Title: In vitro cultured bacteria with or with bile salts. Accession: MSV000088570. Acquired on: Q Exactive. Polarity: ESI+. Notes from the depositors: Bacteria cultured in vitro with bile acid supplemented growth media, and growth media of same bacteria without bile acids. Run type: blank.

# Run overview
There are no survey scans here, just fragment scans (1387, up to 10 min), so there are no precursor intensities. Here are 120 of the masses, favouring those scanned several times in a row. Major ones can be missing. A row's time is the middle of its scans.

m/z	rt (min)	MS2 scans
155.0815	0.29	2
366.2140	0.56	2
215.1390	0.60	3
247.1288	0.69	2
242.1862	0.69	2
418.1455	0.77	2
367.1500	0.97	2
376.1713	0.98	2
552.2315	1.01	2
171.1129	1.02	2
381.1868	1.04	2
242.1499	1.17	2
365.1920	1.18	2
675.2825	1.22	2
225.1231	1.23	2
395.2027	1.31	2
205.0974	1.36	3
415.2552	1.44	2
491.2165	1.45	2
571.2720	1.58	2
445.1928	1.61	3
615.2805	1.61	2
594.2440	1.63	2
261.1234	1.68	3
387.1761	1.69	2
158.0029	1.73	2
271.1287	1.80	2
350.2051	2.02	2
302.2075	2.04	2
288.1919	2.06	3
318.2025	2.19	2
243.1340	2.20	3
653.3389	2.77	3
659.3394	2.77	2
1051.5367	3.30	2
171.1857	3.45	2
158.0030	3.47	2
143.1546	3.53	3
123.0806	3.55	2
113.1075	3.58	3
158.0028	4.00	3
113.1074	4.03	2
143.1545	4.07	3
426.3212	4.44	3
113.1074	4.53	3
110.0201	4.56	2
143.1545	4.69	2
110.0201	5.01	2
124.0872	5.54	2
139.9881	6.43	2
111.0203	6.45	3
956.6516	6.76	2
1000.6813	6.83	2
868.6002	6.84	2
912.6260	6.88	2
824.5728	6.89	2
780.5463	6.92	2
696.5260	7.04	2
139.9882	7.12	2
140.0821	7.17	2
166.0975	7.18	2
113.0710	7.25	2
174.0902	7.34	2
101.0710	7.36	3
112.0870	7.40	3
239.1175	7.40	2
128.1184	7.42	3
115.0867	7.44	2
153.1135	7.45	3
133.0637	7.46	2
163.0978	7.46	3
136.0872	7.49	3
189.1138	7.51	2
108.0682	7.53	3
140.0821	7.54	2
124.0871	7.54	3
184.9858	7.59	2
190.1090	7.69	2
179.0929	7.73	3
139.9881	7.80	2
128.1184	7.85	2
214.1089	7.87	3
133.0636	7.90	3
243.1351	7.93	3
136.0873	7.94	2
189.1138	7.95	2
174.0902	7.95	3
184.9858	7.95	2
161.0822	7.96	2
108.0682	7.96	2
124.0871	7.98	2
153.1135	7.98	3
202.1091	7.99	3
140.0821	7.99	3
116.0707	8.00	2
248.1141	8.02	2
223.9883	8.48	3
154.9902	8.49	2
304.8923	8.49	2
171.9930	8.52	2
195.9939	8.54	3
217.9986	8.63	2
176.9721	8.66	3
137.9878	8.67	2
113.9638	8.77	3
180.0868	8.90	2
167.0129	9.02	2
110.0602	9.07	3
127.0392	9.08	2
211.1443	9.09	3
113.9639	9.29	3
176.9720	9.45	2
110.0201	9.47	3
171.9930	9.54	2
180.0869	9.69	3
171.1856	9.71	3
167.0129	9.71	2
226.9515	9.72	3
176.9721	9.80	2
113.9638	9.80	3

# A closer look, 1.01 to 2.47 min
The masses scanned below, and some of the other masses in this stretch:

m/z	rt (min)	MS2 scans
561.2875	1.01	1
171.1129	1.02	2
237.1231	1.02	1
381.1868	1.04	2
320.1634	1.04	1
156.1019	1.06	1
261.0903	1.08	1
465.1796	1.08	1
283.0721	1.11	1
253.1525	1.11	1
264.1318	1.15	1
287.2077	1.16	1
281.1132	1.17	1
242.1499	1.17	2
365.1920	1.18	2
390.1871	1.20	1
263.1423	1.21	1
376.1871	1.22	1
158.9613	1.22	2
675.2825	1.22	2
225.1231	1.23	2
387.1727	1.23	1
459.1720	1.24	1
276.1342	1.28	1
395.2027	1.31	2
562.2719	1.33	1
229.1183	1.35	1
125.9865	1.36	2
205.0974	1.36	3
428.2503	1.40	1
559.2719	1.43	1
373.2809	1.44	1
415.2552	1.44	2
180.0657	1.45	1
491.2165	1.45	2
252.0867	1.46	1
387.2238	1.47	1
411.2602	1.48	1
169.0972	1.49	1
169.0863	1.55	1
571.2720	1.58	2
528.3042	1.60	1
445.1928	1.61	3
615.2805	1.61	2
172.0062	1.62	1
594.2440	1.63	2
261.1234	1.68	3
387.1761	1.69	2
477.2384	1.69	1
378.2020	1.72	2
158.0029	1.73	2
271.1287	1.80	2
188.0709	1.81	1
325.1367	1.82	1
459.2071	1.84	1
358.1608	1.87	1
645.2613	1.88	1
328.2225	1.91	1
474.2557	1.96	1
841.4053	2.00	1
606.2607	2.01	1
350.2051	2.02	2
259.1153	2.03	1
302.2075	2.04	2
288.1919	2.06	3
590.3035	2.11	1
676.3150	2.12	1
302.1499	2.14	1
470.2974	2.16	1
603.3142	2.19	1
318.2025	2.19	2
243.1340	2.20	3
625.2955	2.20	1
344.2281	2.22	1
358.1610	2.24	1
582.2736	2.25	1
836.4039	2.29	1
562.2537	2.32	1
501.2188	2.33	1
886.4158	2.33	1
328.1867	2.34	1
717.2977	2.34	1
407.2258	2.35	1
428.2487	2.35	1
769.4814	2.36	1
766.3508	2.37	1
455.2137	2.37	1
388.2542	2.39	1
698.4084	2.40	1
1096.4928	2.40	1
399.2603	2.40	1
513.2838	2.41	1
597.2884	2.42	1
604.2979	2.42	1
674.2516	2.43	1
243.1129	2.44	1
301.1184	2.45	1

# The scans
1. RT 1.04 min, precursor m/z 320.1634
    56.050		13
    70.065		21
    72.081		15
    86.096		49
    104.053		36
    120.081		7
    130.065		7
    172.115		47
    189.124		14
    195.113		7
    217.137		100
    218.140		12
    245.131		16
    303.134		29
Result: [M+H]+ of C13H25N3O4S; a weak lead is Met-Leu-Gly, CSCCC(N)C(=O)NC(CC(C)C)C(=O)NCC(=O)O or something close to it. (p = 0.50). Class: Carboxylic acids and derivatives.
Ranked candidates for C13H25N3O4S [M+H]+:
Met-Leu-Gly, CSCCC(N)C(=O)NC(CC(C)C)C(=O)NCC(=O)O, p=0.18
Met-Ile-Gly, CCC(C)C(NC(=O)C(N)CCSC)C(=O)NCC(=O)O, p=0.11
other, p=0.71
Annotated peaks:
245.131: C11H21N2O2S+
217.137: C10H21N2OS+
195.113: C10H15N2O2+
189.124: C8H17N2O3+
172.115: C9H18NS+
130.065: C9H8N+
120.081: C8H10N+
104.053: C4H10NS+
86.096: C5H12N+
72.081: C4H10N+
70.065: C4H8N+
56.050: C3H6N+

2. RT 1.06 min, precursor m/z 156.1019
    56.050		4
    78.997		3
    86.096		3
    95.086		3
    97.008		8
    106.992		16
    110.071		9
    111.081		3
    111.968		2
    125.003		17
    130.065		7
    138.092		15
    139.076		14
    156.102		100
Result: Ion formula C8H14NO2+; adduct and structure open.

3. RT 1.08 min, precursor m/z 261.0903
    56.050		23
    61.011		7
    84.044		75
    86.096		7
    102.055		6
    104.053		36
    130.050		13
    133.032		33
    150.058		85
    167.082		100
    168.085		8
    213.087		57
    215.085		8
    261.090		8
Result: Neutral formula C10H16N2O4S ([M+H]+); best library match PyroGlu-Met, SMILES CSCCC(NC(=O)C1CCC(=O)N1)C(=O)O. Class: Organic acids and derivatives > Carboxylic acids and derivatives.
Annotated peaks:
261.090: C10H17N2O4S+ (precursor)
215.085: C9H15N2O2S+
213.087: C9H13N2O4+
167.082: C8H11N2O2+
150.058: C5H12NO2S+ (piece *NC(CCSC)C(=O)O)
133.032: C5H9O2S+ (piece *C(CCSC)C(=O)O)
130.050: C5H8NO3+
104.053: C4H10NS+
102.055: C4H8NO2+
86.096: C5H12N+
84.044: C4H6NO+ (piece *C1CCC(=O)N1)

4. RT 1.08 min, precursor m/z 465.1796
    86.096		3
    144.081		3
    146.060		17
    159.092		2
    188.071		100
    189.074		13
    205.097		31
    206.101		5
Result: Best ion formula, uncertain: C21H29N4O6S+. (p = 0.61).
Ranked candidates for C21H28N4O6S [M+H]+:
CSCCC(NC(=O)C(N)CCC(=O)O)C(=O)NC(Cc1c[nH]c2ccccc12)C(=O)O, p=0.15
CSCCC(N)C(=O)NC(CCC(=O)O)C(=O)NC(Cc1c[nH]c2ccccc12)C(=O)O, p=0.10
other, p=0.75
Annotated peaks:
205.097: C11H13N2O2+
188.071: C11H10NO2+
146.060: C9H8NO+

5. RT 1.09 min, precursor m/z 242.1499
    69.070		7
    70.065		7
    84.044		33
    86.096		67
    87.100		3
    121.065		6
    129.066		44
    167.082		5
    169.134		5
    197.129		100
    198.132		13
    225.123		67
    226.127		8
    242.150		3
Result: [M+H]+ of C11H19N3O3; a weak lead is CC(C)CC1NC(=O)C(CCC(N)=O)NC1=O or something close to it. (p = 0.63). Class: Carboxylic acids and derivatives.
Annotated peaks:
242.150: C11H20N3O3+ (precursor)
225.123: C11H17N2O3+
197.129: C10H17N2O2+
169.134: C9H17N2O+
167.082: C8H11N2O2+
129.066: C5H9N2O2+
121.065: C8H9O+
86.096: C5H12N+
84.044: C4H6NO+
70.065: C4H8N+
69.070: C5H9+

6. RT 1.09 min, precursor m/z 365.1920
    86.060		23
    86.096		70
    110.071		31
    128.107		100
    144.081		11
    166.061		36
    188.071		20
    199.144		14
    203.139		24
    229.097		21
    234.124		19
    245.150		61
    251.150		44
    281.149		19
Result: Ion C15H29N2O8+, likely [M+H]+ of C15H28N2O8; structure open. (p = 0.89). Class: Carboxylic acids and derivatives. A better scan would help confirm this.
Annotated peaks:
281.149: C14H21N2O4+
245.150: C11H21N2O4+
203.139: C9H19N2O3+
199.144: C10H19N2O2+
188.071: C11H10NO2+
144.081: C10H10N+
128.107: C7H14NO+
86.096: C5H12N+
86.060: C4H8NO+

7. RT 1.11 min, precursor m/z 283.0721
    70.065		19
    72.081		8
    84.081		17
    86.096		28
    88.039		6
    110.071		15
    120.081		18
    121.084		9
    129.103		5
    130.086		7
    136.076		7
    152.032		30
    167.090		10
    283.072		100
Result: Comes out with scan 3, and together they fit one molecule, C10H16N2O4S, as [M+H]+ there and [M+Na]+ here. [M+Na]+ of C10H16N2O4S; a weak lead is PyroGlu-Met, CSCCC(NC(=O)C1CCC(=O)N1)C(=O)O or something close to it. This ion alone may not settle the call. (p = 0.64).
Annotated peaks:
283.072: C10H16N2NaO4S+ (precursor)
152.032: C5H7NNaO3+
136.076: C8H10NO+
130.086: C6H12NO2+
129.103: C6H13N2O+
120.081: C8H10N+
88.039: C3H6NO2+
86.096: C5H12N+
84.081: C5H10N+
72.081: C4H10N+
70.065: C4H8N+

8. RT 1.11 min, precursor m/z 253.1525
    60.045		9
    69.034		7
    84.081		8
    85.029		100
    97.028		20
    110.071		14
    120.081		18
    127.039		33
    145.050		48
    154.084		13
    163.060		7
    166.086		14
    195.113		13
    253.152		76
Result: Low-mass fragments fit 85.029 C4H5O2+, 84.081 C5H10N+, 69.034 C4H5O+, 60.045 C2H6NO+.

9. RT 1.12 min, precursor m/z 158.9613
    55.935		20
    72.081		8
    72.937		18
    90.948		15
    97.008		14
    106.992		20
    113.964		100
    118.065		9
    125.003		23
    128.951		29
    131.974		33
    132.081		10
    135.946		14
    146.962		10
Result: Reads as salt cluster ion. (p = 0.80)

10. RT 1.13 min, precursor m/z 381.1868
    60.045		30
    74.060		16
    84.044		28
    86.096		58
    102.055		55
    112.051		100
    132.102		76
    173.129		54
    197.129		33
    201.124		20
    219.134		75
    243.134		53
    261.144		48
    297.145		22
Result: Ion C15H29N2O9+, likely [M+H]+ of C15H28N2O9; structure open. (p = 0.97). Class: Carboxylic acids and derivatives.
Annotated peaks:
297.145: C14H21N2O5+
261.144: C11H21N2O5+
243.134: C11H19N2O4+
219.134: C9H19N2O4+
201.124: C9H17N2O3+
197.129: C10H17N2O2+
173.129: C8H17N2O2+
132.102: C6H14NO2+
102.055: C4H8NO2+
86.096: C5H12N+
84.044: C4H6NO+
74.060: C3H8NO+
60.045: C2H6NO+

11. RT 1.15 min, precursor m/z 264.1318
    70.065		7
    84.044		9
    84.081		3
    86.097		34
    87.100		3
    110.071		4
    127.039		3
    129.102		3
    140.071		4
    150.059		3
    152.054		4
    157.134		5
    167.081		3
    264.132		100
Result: Appears at about the same time as scan 5, and the two masses fit one molecule, C11H19N3O3, as [M+H]+ there and [M+Na]+ here. So this ion is probably C11H19N3NaO3+.
Annotated peaks:
264.132: C11H19N3NaO3+ (precursor)
167.081: C8H11N2O2+
157.134: C8H17N2O+
140.071: C7H10NO2+
129.102: C6H13N2O+
127.039: C6H7O3+
110.071: C5H8N3+
86.097: C5H12N+
84.081: C5H10N+
84.044: C4H6NO+
70.065: C4H8N+

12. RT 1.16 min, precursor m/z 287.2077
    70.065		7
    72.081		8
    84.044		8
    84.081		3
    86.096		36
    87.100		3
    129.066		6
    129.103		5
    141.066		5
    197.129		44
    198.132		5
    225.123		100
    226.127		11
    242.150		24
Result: Formula candidates: C13H27N4O3+, score 0.19. Precursor loses C2H7N to 242.150. Low-mass fragments fit 129.103 C6H13N2O+, 129.066 C5H9N2O2+, 86.096 C5H12N+, 84.044 C4H6NO+, 72.081 C4H10N+, 70.065 C4H8N+. Often a marker: 86.096 (leucine or isoleucine immonium); isomers are possible.

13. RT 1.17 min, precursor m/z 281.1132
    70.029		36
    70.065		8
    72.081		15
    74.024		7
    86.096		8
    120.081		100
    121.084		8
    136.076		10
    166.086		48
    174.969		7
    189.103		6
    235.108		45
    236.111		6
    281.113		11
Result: Likely Asp-Phe, NC(CC(=O)O)C(=O)NC(Cc1ccccc1)C(=O)O or a close isomer (C13H16N2O5, [M+H]+). (p = 0.71). Class: Carboxylic acids and derivatives.
Annotated peaks:
281.113: C13H17N2O5+ (precursor)
235.108: C12H15N2O3+
189.103: C11H13N2O+
166.086: C9H12NO2+
136.076: C8H10NO+
120.081: C8H10N+
86.096: C5H12N+
74.024: C2H4NO2+
72.081: C4H10N+
70.065: C4H8N+
70.029: C3H4NO+

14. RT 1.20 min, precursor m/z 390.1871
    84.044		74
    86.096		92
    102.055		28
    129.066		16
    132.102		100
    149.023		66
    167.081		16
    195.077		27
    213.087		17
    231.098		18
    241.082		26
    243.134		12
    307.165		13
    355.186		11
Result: [M+H]+ of C16H27N3O8; a weak lead is Glu-Glu-Leu, CC(C)CC(NC(=O)C(CCC(=O)O)NC(=O)C(N)CCC(=O)O)C(=O)O or something close to it. (p = 0.52). Class: Polypeptides.
Ranked candidates for C16H27N3O8 [M+H]+:
Glu-Glu-Leu, CC(C)CC(NC(=O)C(CCC(=O)O)NC(=O)C(N)CCC(=O)O)C(=O)O, p=0.34
Glu-Glu-Ile, CCC(C)C(NC(=O)C(CCC(=O)O)NC(=O)C(N)CCC(=O)O)C(=O)O, p=0.10
other, p=0.56
Annotated peaks:
243.134: C11H19N2O4+
241.082: C10H13N2O5+
231.098: C9H15N2O5+
213.087: C9H13N2O4+
195.077: C9H11N2O3+
167.081: C8H11N2O2+
149.023: C8H5O3+
132.102: C6H14NO2+
129.066: C5H9N2O2+
102.055: C4H8NO2+
86.096: C5H12N+
84.044: C4H6NO+

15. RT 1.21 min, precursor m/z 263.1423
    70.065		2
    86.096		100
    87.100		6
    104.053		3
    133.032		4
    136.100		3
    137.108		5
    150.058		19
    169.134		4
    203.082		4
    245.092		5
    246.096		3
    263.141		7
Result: Likely Leu-met, CSCCC(NC(=O)C(N)CC(C)C)C(=O)O or a close isomer (C11H22N2O3S, [M+H]+). (p = 0.74). Class: Carboxylic acids and derivatives.
Ranked candidates for C11H22N2O3S [M+H]+:
Leu-met, CSCCC(NC(=O)C(N)CC(C)C)C(=O)O, p=0.39
H-Ile-Met-OH, CCC(C)C(N)C(=O)NC(CCSC)C(=O)O, p=0.06
other, p=0.55
Annotated peaks:
263.141: C11H23N2O3S+ (precursor)
150.058: C5H12NO2S+
137.108: C8H13N2+
86.096: C5H12N+

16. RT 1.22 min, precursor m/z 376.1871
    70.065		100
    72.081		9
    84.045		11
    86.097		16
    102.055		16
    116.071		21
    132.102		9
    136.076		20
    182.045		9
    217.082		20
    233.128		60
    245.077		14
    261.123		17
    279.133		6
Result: [M+H]+ of C19H25N3O5; a weak lead is Pro-Tyr-Pro, O=C(NC(Cc1ccc(O)cc1)C(=O)N1CCCC1C(=O)O)C1CCCN1 or something close to it. (p = 0.66).
Annotated peaks:
279.133: C14H19N2O4+
261.123: C14H17N2O3+
233.128: C13H17N2O2+
217.082: C8H13N2O5+
182.045: C8H8NO4+
136.076: C8H10NO+
132.102: C6H14NO2+
116.071: C5H10NO2+
102.055: C4H8NO2+
86.097: C5H12N+
84.045: C4H6NO+
72.081: C4H10N+
70.065: C4H8N+

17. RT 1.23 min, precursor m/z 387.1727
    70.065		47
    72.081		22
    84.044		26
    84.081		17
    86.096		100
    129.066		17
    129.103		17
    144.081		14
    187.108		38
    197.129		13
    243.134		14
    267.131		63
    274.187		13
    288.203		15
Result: Comes out with scan 6, and together they fit one molecule, C15H28N2O8, as [M+H]+ there and [M+Na]+ here. So this ion is probably C15H28N2NaO8+.
Annotated peaks:
267.131: C11H20N2NaO4+
243.134: C11H19N2O4+
197.129: C10H17N2O2+
187.108: C8H15N2O3+
144.081: C10H10N+
129.103: C6H13N2O+
129.066: C5H9N2O2+
86.096: C5H12N+
84.081: C5H10N+
84.044: C4H6NO+
72.081: C4H10N+
70.065: C4H8N+

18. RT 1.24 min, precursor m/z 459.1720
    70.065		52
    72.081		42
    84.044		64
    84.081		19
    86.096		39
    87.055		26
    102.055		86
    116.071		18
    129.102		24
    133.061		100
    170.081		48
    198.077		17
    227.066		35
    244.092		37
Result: Best ion formula, uncertain: C18H27N4O10+. (p = 0.79).
Annotated peaks:
244.092: C9H14N3O5+
227.066: C9H11N2O5+
198.077: C9H12NO4+
170.081: C8H12NO3+
133.061: C4H9N2O3+
129.102: C6H13N2O+
116.071: C5H10NO2+
102.055: C4H8NO2+
87.055: C3H7N2O+
86.096: C5H12N+
84.081: C5H10N+
84.044: C4H6NO+
72.081: C4H10N+
70.065: C4H8N+

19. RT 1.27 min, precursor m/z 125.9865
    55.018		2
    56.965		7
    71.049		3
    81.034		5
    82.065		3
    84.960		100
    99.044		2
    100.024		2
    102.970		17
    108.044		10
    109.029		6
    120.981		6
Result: Probably not a sample metabolite as such: calcium adduct ion, CaC3H4NO2+. (p = 0.65)

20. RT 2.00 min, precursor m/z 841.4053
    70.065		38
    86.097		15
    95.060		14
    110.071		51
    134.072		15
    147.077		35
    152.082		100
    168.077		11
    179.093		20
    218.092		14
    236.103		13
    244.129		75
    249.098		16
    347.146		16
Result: Low-mass fragments fit 168.077 C7H10N3O2+, 152.082 C7H10N3O+, 147.077 C5H11N2O3+, 134.072 C7H8N3+, 110.071 C5H8N3+, 95.060 C5H7N2+, 86.097 C5H12N+, 70.065 C4H8N+. Often a marker: 110.071 (histidine immonium), 86.097 (leucine or isoleucine immonium), 70.065 (proline immonium); isomers are possible.

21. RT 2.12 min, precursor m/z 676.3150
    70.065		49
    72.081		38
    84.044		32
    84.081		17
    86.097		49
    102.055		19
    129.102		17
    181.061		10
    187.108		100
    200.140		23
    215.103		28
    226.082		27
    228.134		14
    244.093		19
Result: Low-mass fragments fit 129.102 C6H13N2O+, 102.055 C4H8NO2+, 86.097 C5H12N+, 84.081 C5H10N+, 84.044 C4H6NO+, 72.081 C4H10N+, 70.065 C4H8N+. Often a marker: 86.097 (leucine or isoleucine immonium), 84.081 (lysine or pipecolate immonium), 84.044 (glutamate or glutamine fragment); isomers are possible.

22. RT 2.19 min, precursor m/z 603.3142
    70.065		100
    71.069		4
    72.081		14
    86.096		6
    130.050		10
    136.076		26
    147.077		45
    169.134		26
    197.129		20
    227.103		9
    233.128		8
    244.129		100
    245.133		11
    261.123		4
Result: Likely CC(C)C(N)C(=O)N1CCCC1C(=O)NC(Cc1ccc(O)cc1)C(=O)N1CCCC1C(=O)NC(CCC(N)=O)C(=O)O or a close isomer (C29H42N6O8, [M+H]+). (p = 0.78). Class: Polypeptides.
Annotated peaks:
244.129: C10H18N3O4+
233.128: C13H17N2O2+
227.103: C10H15N2O4+
197.129: C10H17N2O2+
169.134: C9H17N2O+
147.077: C5H11N2O3+
136.076: C8H10NO+
130.050: C5H8NO3+
86.096: C5H12N+
72.081: C4H10N+
70.065: C4H8N+

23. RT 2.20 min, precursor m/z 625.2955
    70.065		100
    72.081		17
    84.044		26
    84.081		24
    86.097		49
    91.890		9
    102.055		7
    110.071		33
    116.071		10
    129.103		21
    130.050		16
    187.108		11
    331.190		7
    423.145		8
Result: Comes out with scan 22, and together they fit one molecule, C29H42N6O8, as [M+H]+ there and [M+Na]+ here. Likely CC(C)C(N)C(=O)N1CCCC1C(=O)NC(Cc1ccc(O)cc1)C(=O)N1CCCC1C(=O)NC(CCC(N)=O)C(=O)O or a close isomer (C29H42N6O8, [M+Na]+). (p = 0.74). Class: Polypeptides. This ion alone may not settle the call.
Annotated peaks:
423.145: C24H23O7+
187.108: C8H15N2O3+
130.050: C5H8NO3+
129.103: C6H13N2O+
116.071: C5H10NO2+
110.071: C5H8N3+
102.055: C4H8NO2+
86.097: C5H12N+
84.081: C5H10N+
84.044: C4H6NO+
72.081: C4H10N+
70.065: C4H8N+

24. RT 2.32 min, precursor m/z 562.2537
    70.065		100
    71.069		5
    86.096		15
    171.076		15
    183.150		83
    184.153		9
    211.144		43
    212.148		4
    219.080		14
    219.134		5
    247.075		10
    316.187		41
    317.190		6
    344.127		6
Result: Ion C23H40N5O9S+, likely [M+H]+ of C23H39N5O9S; structure open. (p = 0.81). Class: Polypeptides.
Ranked candidates for C23H39N5O9S [M+H]+:
CSCCC(NC(=O)C(N)CC(=O)O)C(=O)N1CCCC1C(=O)NC(CC(C)C)C(=O)NC(CO)C(=O)O (in silico), p=0.11
other, p=0.89
Annotated peaks:
344.127: C14H22N3O5S+
316.187: C14H26N3O5+
219.134: C9H19N2O4+
211.144: C11H19N2O2+
183.150: C10H19N2O+
171.076: C7H11N2O3+
86.096: C5H12N+
70.065: C4H8N+

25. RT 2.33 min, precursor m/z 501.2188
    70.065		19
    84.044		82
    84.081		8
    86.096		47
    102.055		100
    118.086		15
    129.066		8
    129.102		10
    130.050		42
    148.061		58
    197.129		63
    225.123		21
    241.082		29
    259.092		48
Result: Ion C21H33N4O10+, likely [M+H]+ of C21H32N4O10; structure open. (p = 0.87).
Ranked candidates for C21H32N4O10 [M+H]+:
CC(C)CC(NC(=O)C1CCC(=O)N1)C(=O)NC(CCC(=O)O)C(=O)NC(CCC(=O)O)C(=O)O (in silico), p=0.13
CCC(C)C(NC(=O)C1CCC(=O)N1)C(=O)NC(CCC(=O)O)C(=O)NC(CCC(=O)O)C(=O)O (in silico), p=0.05
other, p=0.82
Annotated peaks:
259.092: C10H15N2O6+
241.082: C10H13N2O5+
225.123: C11H17N2O3+
197.129: C10H17N2O2+
148.061: C5H10NO4+
130.050: C5H8NO3+
129.102: C6H13N2O+
129.066: C5H9N2O2+
118.086: C5H12NO2+
102.055: C4H8NO2+
86.096: C5H12N+
84.081: C5H10N+
84.044: C4H6NO+
70.065: C4H8N+

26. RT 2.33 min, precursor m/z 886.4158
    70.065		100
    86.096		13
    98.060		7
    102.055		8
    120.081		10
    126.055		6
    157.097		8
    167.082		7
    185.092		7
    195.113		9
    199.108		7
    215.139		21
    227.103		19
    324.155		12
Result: Best ion formula, uncertain: C37H60N9O16+. This ion alone may not settle the call. (p = 0.57).
Annotated peaks:
324.155: C15H22N3O5+
227.103: C10H15N2O4+
215.139: C10H19N2O3+
199.108: C9H15N2O3+
195.113: C10H15N2O2+
185.092: C8H13N2O3+
167.082: C8H11N2O2+
157.097: C7H13N2O2+
126.055: C6H8NO2+
120.081: C8H10N+
102.055: C4H8NO2+
98.060: C5H8NO+
86.096: C5H12N+
70.065: C4H8N+

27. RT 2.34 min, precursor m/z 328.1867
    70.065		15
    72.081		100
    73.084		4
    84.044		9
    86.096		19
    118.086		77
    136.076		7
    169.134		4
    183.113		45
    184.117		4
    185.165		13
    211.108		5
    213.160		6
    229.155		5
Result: Ion C15H26N3O5+, likely [M+H]+ of C15H25N3O5; structure open. (p = 0.90).
Ranked candidates:
CC(C)C(NC(=O)C(NC(=O)C1CCC(=O)N1)C(C)C)C(=O)O as [M+H]+ (in silico), p=0.19
Glu-Val-Val, CC(C)C(NC(=O)C(NC(=O)C(N)CCC(=O)O)C(C)C)C(=O)O as [M+H-H2O]+, p=0.11
other, p=0.70
Annotated peaks:
229.155: C11H21N2O3+
213.160: C11H21N2O2+
211.108: C10H15N2O3+
185.165: C10H21N2O+
183.113: C9H15N2O2+
169.134: C9H17N2O+
136.076: C8H10NO+
118.086: C5H12NO2+
86.096: C5H12N+
84.044: C4H6NO+
72.081: C4H10N+
70.065: C4H8N+

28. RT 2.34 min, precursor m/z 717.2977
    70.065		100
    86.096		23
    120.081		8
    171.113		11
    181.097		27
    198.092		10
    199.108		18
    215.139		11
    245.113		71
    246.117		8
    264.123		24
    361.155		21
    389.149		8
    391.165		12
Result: Ion C34H45N4O13+, likely [M+H]+ of C34H44N4O13; structure open. (p = 0.79).
Ranked candidates for C34H44N4O13 [M+H]+:
O=C(O)CCC(NC(=O)C1CCCN1C(=O)C(Cc1ccc(O)cc1)NC(=O)C(Cc1ccccc1)NCC(=O)C(O)C(O)C(O)CO)C(=O)O (in silico), p=0.16
other, p=0.84
Annotated peaks:
391.165: C23H23N2O4+
389.149: C23H21N2O4+
361.155: C22H21N2O3+
264.123: C14H18NO4+
245.113: C10H17N2O5+
215.139: C10H19N2O3+
199.108: C9H15N2O3+
198.092: C13H12NO+
181.097: C9H13N2O2+
171.113: C8H15N2O2+
120.081: C8H10N+
86.096: C5H12N+
70.065: C4H8N+

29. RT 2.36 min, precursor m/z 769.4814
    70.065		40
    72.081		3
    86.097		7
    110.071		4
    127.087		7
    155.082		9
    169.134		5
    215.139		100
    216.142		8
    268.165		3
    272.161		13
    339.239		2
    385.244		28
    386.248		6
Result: Best ion formula, uncertain: C36H65N8O10+. (p = 0.77).
Ranked candidates for C18H32N4O5 [2M+H]+:
CC(C)CC(N)C(=O)NCC(=O)N1CCCC1C(=O)NC(C(=O)O)C(C)C (in silico), p=0.15
other, p=0.85
Annotated peaks:
272.161: C12H22N3O4+
215.139: C10H19N2O3+
169.134: C9H17N2O+
155.082: C7H11N2O2+
127.087: C6H11N2O+
110.071: C5H8N3+
86.097: C5H12N+
70.065: C4H8N+

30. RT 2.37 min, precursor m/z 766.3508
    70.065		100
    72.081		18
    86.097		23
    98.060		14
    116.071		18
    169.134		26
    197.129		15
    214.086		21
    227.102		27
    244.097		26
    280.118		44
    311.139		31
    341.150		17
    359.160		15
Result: Ion C35H52N5O14+, likely [M+H]+ of C35H51N5O14; structure open. (p = 0.77).
Ranked candidates for C35H51N5O14 [M+H]+:
CC(C)C(NC(=O)C1CCCN1C(=O)C(Cc1ccc(O)cc1)NCC(=O)C(O)C(O)C(O)CO)C(=O)NC(CCC(=O)O)C(=O)N1CCCC1C(=O)O (in silico), p=0.19
other, p=0.81
Annotated peaks:
359.160: C19H23N2O5+
341.150: C19H21N2O4+
311.139: C18H19N2O3+
280.118: C14H18NO5+
244.097: C14H14NO3+
227.102: C10H15N2O4+
214.086: C13H12NO2+
197.129: C10H17N2O2+
169.134: C9H17N2O+
116.071: C5H10NO2+
98.060: C5H8NO+
86.097: C5H12N+
72.081: C4H10N+
70.065: C4H8N+

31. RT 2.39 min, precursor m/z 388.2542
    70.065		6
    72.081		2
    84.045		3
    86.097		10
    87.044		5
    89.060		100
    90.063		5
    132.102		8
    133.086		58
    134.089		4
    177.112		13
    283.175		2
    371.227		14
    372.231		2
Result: Likely Octaethylene glycol, OCCOCCOCCOCCOCCOCCOCCOCCO (C16H34O9, [M+NH4]+). (p = 0.89). Class: Organooxygen compounds.
Ranked candidates for C16H34O9 [M+NH4]+:
Octaethylene glycol, OCCOCCOCCOCCOCCOCCOCCOCCO, p=0.89
other, p=0.11
Annotated peaks:
371.227: C16H35O9+
177.112: C8H17O4+ (piece *CCOCCOCCOCCO)
133.086: C6H13O3+ (piece *CCOCCOCCO)
89.060: C4H9O2+ (piece *CCOCCO)
87.044: C4H7O2+

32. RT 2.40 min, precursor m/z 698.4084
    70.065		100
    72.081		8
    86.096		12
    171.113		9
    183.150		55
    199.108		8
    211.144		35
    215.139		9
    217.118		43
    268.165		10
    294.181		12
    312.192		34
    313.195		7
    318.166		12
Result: Ion C32H56N7O10+, likely [M+H]+ of C32H55N7O10; structure open. (p = 0.83).
Annotated peaks:
318.166: C13H24N3O6+
312.192: C15H26N3O4+
294.181: C15H24N3O3+
268.165: C13H22N3O3+
217.118: C9H17N2O4+
215.139: C10H19N2O3+
211.144: C11H19N2O2+
199.108: C9H15N2O3+
183.150: C10H19N2O+
171.113: C8H15N2O2+
86.096: C5H12N+
72.081: C4H10N+
70.065: C4H8N+

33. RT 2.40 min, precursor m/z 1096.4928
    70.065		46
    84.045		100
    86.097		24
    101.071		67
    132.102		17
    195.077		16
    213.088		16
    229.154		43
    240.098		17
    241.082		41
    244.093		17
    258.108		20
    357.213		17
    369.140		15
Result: Low-mass fragments fit 132.102 C6H14NO2+, 101.071 C4H9N2O+, 86.097 C5H12N+, 84.045 C4H6NO+, 70.065 C4H8N+. Often a marker: 86.097 (leucine or isoleucine immonium), 84.045 (glutamate or glutamine fragment), 70.065 (proline immonium); isomers are possible.

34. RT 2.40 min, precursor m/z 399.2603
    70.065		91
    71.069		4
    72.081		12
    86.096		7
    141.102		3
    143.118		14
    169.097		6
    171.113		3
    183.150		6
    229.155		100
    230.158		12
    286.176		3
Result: [M+H]+ of C19H34N4O5; a weak lead is CCC(C)C(NC(=O)C1CCCN1C(=O)C(NC(=O)C(C)N)C(C)C)C(=O)O or something close to it. (p = 0.52).
Ranked candidates for C19H34N4O5 [M+H]+:
CCC(C)C(NC(=O)C1CCCN1C(=O)C(NC(=O)C(C)N)C(C)C)C(=O)O, p=0.36
CC(C)CC(NC(=O)C1CCCN1C(=O)C(NC(=O)C(C)N)C(C)C)C(=O)O (in silico), p=0.03
other, p=0.61
Annotated peaks:
229.155: C11H21N2O3+
183.150: C10H19N2O+
169.097: C8H13N2O2+
143.118: C7H15N2O+
86.096: C5H12N+
72.081: C4H10N+
70.065: C4H8N+

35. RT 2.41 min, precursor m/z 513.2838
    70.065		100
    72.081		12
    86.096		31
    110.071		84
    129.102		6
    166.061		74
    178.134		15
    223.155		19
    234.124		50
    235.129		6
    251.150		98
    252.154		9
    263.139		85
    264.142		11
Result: [M+H]+ of C26H36N6O5; a weak lead is Angiotensin I/II (5-8), CCC(C)C(N)C(=O)NC(Cc1cnc[nH]1)C(=O)N1CCCC1C(=O)NC(Cc1ccccc1)C(=O)O or something close to it. (p = 0.52). Class: Polypeptides.
Annotated peaks:
263.139: C14H19N2O3+
251.150: C12H19N4O2+
234.124: C12H16N3O2+
223.155: C11H19N4O+
178.134: C10H16N3+
166.061: C7H8N3O2+
129.102: C6H13N2O+
110.071: C5H8N3+
86.096: C5H12N+
72.081: C4H10N+
70.065: C4H8N+

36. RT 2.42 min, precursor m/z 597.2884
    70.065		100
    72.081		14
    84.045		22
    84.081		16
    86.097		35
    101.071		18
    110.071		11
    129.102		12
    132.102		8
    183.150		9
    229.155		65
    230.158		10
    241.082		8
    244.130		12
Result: Ion C26H41N6O10+, likely [M+H]+ of C26H40N6O10; structure open. (p = 0.78).
Annotated peaks:
244.130: C10H18N3O4+
241.082: C10H13N2O5+
229.155: C11H21N2O3+
183.150: C10H19N2O+
132.102: C6H14NO2+
129.102: C6H13N2O+
110.071: C5H8N3+
101.071: C4H9N2O+
86.097: C5H12N+
84.081: C5H10N+
84.045: C4H6NO+
72.081: C4H10N+
70.065: C4H8N+

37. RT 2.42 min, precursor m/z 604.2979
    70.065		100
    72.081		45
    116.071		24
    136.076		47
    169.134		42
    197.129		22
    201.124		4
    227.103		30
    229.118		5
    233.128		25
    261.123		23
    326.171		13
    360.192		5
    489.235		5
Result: Likely beta-casochemotide-1, CC(C)C(NC(=O)C1CCCN1C(=O)C(N)Cc1ccc(O)cc1)C(=O)NC(CCC(=O)O)C(=O)N1CCCC1C(=O)O or a close isomer (C29H41N5O9, [M+H]+). (p = 0.77). Class: Polypeptides.
Annotated peaks:
489.235: C24H33N4O7+
360.192: C19H26N3O4+
326.171: C15H24N3O5+
261.123: C14H17N2O3+
233.128: C13H17N2O2+
229.118: C10H17N2O4+
227.103: C10H15N2O4+
201.124: C9H17N2O3+
197.129: C10H17N2O2+
169.134: C9H17N2O+
136.076: C8H10NO+
116.071: C5H10NO2+
72.081: C4H10N+
70.065: C4H8N+

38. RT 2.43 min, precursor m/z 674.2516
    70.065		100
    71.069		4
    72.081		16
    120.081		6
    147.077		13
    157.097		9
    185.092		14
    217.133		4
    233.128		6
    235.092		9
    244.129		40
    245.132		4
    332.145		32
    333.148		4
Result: Formula candidates: C27H40N5O15+, score 0.12. Low-mass fragments fit 157.097 C7H13N2O2+, 147.077 C5H11N2O3+, 120.081 C8H10N+, 72.081 C4H10N+, 70.065 C4H8N+. Often a marker: 70.065 (proline immonium); isomers are possible.

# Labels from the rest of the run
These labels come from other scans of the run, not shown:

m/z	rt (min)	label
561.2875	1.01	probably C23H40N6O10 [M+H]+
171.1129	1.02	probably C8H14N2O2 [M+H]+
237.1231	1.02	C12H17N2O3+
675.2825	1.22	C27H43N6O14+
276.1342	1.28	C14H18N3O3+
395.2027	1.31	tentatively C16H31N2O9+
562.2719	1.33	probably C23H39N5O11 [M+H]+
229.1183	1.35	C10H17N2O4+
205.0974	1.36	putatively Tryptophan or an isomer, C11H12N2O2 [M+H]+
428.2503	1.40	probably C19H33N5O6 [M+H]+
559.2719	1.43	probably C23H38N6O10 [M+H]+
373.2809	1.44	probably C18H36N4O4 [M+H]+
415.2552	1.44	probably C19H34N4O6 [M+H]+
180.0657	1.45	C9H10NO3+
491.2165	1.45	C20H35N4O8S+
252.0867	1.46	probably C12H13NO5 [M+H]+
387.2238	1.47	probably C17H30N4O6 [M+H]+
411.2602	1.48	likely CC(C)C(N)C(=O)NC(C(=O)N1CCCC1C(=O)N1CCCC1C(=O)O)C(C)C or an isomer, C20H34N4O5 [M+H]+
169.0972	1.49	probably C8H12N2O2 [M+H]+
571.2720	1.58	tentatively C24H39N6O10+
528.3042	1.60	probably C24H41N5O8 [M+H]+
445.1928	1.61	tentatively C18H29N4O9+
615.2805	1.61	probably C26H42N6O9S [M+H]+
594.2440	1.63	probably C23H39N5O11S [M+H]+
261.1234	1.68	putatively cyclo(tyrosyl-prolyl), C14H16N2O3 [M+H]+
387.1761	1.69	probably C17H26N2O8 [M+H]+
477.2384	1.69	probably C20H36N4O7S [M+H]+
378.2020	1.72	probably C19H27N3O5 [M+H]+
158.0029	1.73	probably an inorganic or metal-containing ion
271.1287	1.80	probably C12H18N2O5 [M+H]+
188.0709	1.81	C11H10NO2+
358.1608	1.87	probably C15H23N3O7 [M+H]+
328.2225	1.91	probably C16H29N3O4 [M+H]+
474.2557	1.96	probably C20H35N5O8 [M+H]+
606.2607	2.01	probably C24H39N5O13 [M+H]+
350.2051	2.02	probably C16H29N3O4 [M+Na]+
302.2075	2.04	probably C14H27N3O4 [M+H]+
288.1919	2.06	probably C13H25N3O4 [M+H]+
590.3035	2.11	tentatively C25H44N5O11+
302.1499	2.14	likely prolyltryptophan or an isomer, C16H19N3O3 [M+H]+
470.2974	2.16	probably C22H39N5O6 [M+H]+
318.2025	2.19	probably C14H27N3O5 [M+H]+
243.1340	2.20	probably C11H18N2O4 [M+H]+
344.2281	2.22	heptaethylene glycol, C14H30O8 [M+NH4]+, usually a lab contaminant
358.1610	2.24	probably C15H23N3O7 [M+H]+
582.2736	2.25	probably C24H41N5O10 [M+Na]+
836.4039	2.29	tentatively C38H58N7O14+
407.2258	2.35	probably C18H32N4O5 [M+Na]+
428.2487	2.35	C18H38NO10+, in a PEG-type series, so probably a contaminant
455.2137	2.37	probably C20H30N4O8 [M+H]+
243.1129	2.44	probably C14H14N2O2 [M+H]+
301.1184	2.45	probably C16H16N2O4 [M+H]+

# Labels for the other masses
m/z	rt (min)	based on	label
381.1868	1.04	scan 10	probably C15H28N2O9 [M+H]+
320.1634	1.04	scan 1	tentatively Met-Leu-Gly or an isomer, C13H25N3O4S [M+H]+
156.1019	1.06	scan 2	probably C8H14NO2+
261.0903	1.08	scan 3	putatively PyroGlu-Met, C10H16N2O4S [M+H]+
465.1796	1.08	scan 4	tentatively C21H29N4O6S+
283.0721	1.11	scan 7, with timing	probably [M+Na]+ of the molecule that gives 261.0903 (putatively PyroGlu-Met)
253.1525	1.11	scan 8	unlabelled
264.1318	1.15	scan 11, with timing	probably [M+Na]+ of the molecule that gives 242.1499 (tentatively CC(C)CC1NC(=O)C(CCC(N)=O)NC1=O or an isomer)
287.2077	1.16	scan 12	unlabelled
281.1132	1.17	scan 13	likely Asp-Phe or an isomer, C13H16N2O5 [M+H]+
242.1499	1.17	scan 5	tentatively CC(C)CC1NC(=O)C(CCC(N)=O)NC1=O or an isomer, C11H19N3O3 [M+H]+
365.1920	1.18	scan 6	probably C15H28N2O8 [M+H]+
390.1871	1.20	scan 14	tentatively Glu-Glu-Leu or an isomer, C16H27N3O8 [M+H]+
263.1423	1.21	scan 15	likely Leu-met or an isomer, C11H22N2O3S [M+H]+
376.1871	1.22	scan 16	tentatively Pro-Tyr-Pro or an isomer, C19H25N3O5 [M+H]+
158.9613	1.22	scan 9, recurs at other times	probably a salt cluster ion (perhaps background, or a peak's tail)
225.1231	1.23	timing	probably [M+H-NH3]+ of the molecule that gives 242.1499 (tentatively CC(C)CC1NC(=O)C(CCC(N)=O)NC1=O or an isomer)
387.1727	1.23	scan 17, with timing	probably [M+Na]+ of the molecule that gives 365.1920 (C15H28N2O8)
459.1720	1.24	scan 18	tentatively C18H27N4O10+
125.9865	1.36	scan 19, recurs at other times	probably a calcium adduct ion (perhaps background, or a peak's tail)
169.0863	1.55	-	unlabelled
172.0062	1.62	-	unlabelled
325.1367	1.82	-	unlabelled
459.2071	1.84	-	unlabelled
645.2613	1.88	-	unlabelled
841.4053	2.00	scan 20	unlabelled
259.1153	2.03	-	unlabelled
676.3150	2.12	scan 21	unlabelled
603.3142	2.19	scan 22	likely CC(C)C(N)C(=O)N1CCCC1C(=O)NC(Cc1ccc(O)cc1)C(=O)N1CCCC1C(=O)NC(CCC(N)=O)C(=O)O or an isomer, C29H42N6O8 [M+H]+
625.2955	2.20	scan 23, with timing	probably [M+Na]+ of the molecule that gives 603.3142 (C29H42N6O8)
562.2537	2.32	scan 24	probably C23H39N5O9S [M+H]+
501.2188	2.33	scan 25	probably C21H32N4O10 [M+H]+
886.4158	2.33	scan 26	tentatively C37H60N9O16+
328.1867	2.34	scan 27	probably C15H25N3O5 [M+H]+
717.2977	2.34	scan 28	probably C34H44N4O13 [M+H]+
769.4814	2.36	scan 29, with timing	probably [2M+H]+ of the molecule that gives 407.2258 (C18H32N4O5)
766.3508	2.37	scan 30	probably C35H51N5O14 [M+H]+
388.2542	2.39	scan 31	likely Octaethylene glycol, C16H34O9 [M+NH4]+, usually a lab contaminant
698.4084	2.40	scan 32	probably C32H55N7O10 [M+H]+
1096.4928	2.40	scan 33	unlabelled
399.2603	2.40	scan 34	tentatively CCC(C)C(NC(=O)C1CCCN1C(=O)C(NC(=O)C(C)N)C(C)C)C(=O)O or an isomer, C19H34N4O5 [M+H]+
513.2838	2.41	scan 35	tentatively Angiotensin I/II (5-8) or an isomer, C26H36N6O5 [M+H]+
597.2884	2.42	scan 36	probably C26H40N6O10 [M+H]+
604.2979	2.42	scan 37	likely beta-casochemotide-1 or an isomer, C29H41N5O9 [M+H]+
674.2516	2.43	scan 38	unlabelled

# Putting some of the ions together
- At 1.08 min, 2 masses probably come from one molecule, putatively PyroGlu-Met (C10H16N2O4S): 261.0903 [M+H]+ and 283.0721 [M+Na]+.
- At 1.17 min, 3 masses probably come from one molecule, tentatively CC(C)CC1NC(=O)C(CCC(N)=O)NC1=O or an isomer (C11H19N3O3): 242.1499 [M+H]+, 264.1318 [M+Na]+ and 225.1231 [M+H-NH3]+.
- At 1.18 min, 2 masses probably come from one molecule, C15H28N2O8: 365.1920 [M+H]+ and 387.1727 [M+Na]+.
- At 2.19 min, 2 masses probably come from one molecule, likely CC(C)C(N)C(=O)N1CCCC1C(=O)NC(Cc1ccc(O)cc1)C(=O)N1CCCC1C(=O)NC(CCC(N)=O)C(=O)O or an isomer (C29H42N6O8): 603.3142 [M+H]+ and 625.2955 [M+Na]+.
- At 2.35 min, 2 masses probably come from one molecule, C18H32N4O5: 407.2258 [M+Na]+ and 769.4814 [2M+H]+.